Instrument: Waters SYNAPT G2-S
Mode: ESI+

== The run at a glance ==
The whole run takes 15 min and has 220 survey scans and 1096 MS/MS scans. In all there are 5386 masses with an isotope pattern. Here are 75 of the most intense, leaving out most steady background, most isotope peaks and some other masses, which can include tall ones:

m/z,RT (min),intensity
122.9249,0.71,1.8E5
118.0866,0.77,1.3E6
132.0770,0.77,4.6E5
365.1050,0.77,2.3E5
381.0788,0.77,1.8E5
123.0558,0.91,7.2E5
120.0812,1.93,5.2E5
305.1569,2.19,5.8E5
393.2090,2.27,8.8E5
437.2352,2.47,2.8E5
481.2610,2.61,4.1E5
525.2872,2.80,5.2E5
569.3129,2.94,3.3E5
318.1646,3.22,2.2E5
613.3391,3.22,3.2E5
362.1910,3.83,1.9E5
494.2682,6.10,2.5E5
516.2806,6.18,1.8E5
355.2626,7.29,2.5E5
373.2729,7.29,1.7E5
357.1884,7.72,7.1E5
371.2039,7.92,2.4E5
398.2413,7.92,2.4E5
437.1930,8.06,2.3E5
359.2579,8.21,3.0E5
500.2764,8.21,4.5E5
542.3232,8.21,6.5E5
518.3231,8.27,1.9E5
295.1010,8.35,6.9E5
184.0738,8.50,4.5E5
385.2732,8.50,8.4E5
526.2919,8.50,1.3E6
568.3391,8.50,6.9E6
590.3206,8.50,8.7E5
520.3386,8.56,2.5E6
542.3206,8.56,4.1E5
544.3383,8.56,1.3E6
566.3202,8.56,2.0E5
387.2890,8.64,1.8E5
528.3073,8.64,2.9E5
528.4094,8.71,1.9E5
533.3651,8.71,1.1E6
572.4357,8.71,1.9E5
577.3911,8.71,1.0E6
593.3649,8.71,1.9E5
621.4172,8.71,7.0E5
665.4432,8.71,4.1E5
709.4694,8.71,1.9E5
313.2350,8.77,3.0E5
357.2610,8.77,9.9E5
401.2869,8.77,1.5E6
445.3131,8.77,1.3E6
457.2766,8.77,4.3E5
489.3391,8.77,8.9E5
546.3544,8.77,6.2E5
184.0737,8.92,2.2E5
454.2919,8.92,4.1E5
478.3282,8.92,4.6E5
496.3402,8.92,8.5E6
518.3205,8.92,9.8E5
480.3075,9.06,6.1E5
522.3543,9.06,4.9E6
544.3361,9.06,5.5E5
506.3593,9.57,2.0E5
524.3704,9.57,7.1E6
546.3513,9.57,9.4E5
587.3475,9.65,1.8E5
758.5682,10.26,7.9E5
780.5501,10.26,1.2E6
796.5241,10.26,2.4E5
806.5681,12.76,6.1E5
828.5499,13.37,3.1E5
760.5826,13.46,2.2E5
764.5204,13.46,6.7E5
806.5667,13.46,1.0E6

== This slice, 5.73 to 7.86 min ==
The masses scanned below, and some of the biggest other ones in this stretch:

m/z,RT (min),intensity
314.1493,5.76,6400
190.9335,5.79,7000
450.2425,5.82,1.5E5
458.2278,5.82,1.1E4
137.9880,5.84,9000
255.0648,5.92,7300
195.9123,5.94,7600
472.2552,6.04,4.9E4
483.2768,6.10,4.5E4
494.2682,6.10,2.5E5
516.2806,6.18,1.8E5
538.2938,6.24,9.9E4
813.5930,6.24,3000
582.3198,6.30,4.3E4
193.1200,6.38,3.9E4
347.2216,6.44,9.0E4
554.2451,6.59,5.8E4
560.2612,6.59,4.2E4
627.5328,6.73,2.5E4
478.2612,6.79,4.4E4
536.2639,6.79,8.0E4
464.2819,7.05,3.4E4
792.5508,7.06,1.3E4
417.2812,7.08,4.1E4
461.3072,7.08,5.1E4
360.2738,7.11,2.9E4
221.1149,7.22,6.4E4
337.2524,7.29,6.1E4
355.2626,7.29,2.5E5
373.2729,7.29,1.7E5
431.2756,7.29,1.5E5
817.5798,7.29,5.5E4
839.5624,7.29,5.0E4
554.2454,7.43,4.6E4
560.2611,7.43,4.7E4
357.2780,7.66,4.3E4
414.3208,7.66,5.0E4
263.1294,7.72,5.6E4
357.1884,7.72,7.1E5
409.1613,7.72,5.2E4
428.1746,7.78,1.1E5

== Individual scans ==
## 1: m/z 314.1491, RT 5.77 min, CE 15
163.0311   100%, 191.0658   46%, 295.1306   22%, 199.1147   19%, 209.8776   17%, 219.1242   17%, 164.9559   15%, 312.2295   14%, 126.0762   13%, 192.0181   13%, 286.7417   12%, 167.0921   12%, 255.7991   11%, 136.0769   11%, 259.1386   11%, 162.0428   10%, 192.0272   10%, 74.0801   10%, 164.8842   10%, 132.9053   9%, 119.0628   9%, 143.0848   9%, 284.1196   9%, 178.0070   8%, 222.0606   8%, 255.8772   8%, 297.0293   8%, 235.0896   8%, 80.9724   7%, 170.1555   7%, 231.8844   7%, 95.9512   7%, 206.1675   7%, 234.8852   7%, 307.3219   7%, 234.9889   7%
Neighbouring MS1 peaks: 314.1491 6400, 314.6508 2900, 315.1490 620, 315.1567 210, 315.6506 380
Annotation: Not annotated.

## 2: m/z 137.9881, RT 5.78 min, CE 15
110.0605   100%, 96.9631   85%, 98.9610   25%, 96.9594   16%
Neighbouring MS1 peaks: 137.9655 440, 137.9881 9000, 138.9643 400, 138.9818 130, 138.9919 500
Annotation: Reads as inorganic or metal-containing ion. This scan alone may not settle the call.

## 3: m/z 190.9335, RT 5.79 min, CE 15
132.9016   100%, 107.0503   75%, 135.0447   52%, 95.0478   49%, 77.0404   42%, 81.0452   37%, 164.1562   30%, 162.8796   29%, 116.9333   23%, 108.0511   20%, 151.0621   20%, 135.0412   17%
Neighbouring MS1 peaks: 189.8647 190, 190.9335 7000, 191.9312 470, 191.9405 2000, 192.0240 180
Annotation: Mass differences fit C2H2O3 to 116.9333.

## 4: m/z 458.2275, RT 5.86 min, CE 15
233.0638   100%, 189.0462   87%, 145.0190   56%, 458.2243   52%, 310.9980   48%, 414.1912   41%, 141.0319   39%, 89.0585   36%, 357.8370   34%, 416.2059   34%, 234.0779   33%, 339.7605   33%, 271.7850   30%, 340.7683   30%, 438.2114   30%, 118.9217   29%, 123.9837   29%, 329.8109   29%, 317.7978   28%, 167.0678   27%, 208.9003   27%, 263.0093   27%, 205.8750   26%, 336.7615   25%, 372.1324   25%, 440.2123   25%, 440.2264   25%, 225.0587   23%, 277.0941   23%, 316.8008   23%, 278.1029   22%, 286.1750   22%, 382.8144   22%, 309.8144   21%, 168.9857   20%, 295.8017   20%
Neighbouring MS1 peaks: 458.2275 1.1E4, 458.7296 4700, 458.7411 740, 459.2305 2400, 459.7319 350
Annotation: Ranked ion formulas (unconfirmed): C18H41N3O4PS2+ 0.16.

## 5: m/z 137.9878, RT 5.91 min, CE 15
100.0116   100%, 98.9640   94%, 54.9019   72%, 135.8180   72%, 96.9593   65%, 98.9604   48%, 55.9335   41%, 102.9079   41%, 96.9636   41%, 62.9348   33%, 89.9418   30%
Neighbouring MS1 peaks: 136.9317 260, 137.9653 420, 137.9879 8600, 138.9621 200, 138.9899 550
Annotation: Reads as inorganic or metal-containing ion. This scan alone may not settle the call.

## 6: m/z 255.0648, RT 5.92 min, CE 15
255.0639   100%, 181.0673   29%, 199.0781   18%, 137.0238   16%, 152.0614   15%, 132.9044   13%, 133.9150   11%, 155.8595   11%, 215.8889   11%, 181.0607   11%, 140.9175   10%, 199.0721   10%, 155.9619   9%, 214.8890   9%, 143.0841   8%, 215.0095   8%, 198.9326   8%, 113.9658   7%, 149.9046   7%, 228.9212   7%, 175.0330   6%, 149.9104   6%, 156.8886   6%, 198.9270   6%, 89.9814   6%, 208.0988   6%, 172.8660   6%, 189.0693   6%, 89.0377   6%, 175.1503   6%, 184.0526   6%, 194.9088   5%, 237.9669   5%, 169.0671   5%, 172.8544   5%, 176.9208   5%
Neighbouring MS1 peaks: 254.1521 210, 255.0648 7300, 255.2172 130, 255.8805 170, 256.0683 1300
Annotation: Ion formula probably C15H11O4+.

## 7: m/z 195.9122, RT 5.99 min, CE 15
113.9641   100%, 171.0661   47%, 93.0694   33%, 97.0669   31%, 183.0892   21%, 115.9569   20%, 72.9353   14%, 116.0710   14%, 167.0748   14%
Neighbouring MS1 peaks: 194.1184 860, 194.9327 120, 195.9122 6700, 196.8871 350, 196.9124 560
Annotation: Mass differences fit SO3 to 115.9569.

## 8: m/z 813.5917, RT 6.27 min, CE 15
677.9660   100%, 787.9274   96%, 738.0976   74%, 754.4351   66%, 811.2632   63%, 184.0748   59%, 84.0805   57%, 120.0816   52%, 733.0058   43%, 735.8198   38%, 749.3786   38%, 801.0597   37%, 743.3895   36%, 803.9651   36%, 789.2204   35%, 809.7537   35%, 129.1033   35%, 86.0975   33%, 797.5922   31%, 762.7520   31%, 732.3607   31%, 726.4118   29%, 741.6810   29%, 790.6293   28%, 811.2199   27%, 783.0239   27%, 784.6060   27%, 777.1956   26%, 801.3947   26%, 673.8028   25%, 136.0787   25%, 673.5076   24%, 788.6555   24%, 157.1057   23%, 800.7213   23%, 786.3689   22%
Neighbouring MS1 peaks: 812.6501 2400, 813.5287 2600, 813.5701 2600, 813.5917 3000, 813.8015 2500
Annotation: Not annotated. The spectrum may be mixed.

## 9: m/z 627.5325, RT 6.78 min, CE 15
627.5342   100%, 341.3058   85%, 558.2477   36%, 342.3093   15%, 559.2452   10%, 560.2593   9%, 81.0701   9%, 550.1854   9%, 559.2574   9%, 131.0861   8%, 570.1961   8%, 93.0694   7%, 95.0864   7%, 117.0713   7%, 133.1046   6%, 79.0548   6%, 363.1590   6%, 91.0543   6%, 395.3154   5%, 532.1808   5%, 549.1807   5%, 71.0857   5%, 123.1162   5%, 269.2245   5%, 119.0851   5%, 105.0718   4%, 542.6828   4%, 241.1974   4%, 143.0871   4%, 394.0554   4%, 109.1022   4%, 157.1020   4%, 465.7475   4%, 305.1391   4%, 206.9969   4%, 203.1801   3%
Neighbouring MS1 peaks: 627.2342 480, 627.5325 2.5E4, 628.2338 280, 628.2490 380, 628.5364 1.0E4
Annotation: Ion formula probably C41H71O4+.
Fragment ions: 71.0857 C5H11+ | 79.0548 C6H7+ | 81.0701 C6H9+ | 91.0543 C7H7+ | 93.0694 C7H9+ | 95.0864 C7H11+ | 109.1022 C8H13+ | 119.0851 C9H11+ | 131.0861 C10H11+ | 157.1020 C12H13+ | 203.1801 C15H23+ | 341.3058 C21H41O3+ | 395.3154 C24H43O4+ | 627.5342 C41H71O4+ (precursor)

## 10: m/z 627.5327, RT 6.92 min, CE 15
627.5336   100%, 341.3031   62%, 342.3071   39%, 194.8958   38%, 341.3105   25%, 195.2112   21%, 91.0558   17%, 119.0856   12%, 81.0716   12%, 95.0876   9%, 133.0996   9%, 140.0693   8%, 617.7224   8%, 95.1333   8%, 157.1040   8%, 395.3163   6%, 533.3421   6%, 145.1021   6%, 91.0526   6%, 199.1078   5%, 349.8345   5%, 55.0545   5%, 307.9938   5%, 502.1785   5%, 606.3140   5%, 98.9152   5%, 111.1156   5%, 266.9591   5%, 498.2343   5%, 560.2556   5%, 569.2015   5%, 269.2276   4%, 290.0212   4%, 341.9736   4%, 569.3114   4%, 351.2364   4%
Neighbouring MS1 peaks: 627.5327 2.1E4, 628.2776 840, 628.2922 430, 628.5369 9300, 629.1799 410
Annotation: Ion formula probably C41H71O4+. This spectrum alone may not be enough to confirm it.

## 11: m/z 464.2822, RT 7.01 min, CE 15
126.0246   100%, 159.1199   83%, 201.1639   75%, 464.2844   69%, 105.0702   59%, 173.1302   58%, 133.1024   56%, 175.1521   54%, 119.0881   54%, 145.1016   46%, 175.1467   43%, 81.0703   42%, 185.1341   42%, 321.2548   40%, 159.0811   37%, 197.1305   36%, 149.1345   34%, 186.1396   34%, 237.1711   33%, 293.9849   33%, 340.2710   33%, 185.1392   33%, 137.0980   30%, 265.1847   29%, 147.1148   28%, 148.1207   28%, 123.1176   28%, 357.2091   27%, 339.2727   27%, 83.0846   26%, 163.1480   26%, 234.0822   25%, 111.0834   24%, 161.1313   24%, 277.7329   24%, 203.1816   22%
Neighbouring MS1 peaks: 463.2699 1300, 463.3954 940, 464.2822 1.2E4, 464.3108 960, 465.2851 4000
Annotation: Ion formula C26H42NO4S+; adduct and structure open. This scan alone may not settle the call.

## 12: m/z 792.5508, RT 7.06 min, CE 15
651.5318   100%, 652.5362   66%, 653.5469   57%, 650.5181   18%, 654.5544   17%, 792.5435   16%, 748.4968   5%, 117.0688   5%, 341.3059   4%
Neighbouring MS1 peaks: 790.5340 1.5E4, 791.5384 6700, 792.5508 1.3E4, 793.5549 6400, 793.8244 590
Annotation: Ion formula C45H79NO8P+; adduct and structure open. Class: Glycerophospholipids.
Fragment ions: 341.3059 C21H41O3+ | 650.5181 C42H68NO4+

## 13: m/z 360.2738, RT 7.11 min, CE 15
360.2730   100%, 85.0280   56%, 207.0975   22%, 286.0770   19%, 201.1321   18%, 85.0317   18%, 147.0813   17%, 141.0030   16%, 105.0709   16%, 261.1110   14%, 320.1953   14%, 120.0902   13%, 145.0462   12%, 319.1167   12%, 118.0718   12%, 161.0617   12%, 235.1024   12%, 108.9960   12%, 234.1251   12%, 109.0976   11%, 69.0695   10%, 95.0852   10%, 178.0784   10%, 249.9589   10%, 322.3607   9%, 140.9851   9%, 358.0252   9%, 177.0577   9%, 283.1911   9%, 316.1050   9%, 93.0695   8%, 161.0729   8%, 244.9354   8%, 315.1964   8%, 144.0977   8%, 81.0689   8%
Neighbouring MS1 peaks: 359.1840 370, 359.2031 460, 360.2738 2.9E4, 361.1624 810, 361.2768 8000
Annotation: Unknown.

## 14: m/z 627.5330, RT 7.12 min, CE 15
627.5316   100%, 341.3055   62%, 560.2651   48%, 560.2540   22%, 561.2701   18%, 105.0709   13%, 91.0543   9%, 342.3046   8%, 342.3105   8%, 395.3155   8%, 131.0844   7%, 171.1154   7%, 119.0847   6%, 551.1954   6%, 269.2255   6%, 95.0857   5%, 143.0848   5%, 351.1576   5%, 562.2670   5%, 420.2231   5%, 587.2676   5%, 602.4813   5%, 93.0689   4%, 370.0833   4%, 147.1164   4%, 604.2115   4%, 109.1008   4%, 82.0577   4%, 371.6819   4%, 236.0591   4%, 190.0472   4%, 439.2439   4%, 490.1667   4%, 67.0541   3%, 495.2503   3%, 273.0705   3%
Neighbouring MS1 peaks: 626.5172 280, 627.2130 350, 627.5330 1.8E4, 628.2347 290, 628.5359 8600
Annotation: No confident match or formula.

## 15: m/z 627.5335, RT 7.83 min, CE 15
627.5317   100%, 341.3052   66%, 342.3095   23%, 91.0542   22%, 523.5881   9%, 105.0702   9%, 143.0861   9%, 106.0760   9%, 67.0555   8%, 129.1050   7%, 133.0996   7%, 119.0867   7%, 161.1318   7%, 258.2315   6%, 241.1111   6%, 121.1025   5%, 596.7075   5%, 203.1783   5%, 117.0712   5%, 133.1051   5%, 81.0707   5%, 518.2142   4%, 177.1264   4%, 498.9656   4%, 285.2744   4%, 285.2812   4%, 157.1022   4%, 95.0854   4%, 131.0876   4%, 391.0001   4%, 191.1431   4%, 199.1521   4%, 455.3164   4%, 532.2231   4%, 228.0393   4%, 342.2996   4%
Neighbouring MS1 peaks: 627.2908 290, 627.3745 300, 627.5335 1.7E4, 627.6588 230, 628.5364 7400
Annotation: Ion formula probably C41H71O4+. This scan alone may not settle the call.
Fragment ions: 81.0707 C6H9+ | 91.0542 C7H7+ | 95.0854 C7H11+ | 105.0702 C8H9+ | 117.0712 C9H9+ | 119.0867 C9H11+ | 121.1025 C9H13+ | 143.0861 C11H11+ | 157.1022 C12H13+ | 191.1431 C13H19O+ | 341.3052 C21H41O3+ | 627.5317 C41H71O4+ (precursor)

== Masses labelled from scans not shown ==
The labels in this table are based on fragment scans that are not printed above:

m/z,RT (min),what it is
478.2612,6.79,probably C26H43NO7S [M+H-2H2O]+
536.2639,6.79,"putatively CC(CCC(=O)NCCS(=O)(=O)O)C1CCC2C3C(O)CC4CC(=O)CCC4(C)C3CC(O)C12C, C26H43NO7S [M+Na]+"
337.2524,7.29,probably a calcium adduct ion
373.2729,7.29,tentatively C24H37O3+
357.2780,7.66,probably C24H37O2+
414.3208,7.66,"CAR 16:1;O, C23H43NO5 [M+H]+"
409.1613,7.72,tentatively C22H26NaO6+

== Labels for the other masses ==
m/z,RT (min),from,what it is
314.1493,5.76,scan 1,not assigned
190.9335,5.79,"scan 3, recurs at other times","not assigned (perhaps background, or a peak's tail)"
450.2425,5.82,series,"probably an ethoxylated polymer, in a series with steps of C2H4O"
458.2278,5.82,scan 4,not assigned
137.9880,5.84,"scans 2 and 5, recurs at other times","probably an inorganic or metal-containing ion (perhaps background, or a peak's tail)"
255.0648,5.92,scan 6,tentatively C15H11O4+
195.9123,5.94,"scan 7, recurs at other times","not assigned (perhaps background, or a peak's tail)"
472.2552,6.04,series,"probably an ethoxylated polymer, in a series with steps of C2H4O"
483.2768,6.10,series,"probably an ethoxylated polymer, in a series with steps of C2H4O"
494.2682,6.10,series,"probably an ethoxylated polymer, in a series with steps of C2H4O"
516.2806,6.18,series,"probably an ethoxylated polymer, in a series with steps of C2H4O"
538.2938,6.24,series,"probably an ethoxylated polymer, in a series with steps of C2H4O"
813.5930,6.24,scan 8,not assigned
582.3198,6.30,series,"probably an ethoxylated polymer, in a series with steps of C2H4O"
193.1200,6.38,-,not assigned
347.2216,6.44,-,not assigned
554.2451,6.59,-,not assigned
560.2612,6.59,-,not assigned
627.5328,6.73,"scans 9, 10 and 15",tentatively C41H71O4+
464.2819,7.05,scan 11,probably C26H42NO4S+
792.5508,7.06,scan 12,C45H79NO8P+
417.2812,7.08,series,"probably an ethoxylated polymer, in a series with steps of C2H4O"
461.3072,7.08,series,"probably an ethoxylated polymer, in a series with steps of C2H4O"
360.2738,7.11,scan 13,not assigned
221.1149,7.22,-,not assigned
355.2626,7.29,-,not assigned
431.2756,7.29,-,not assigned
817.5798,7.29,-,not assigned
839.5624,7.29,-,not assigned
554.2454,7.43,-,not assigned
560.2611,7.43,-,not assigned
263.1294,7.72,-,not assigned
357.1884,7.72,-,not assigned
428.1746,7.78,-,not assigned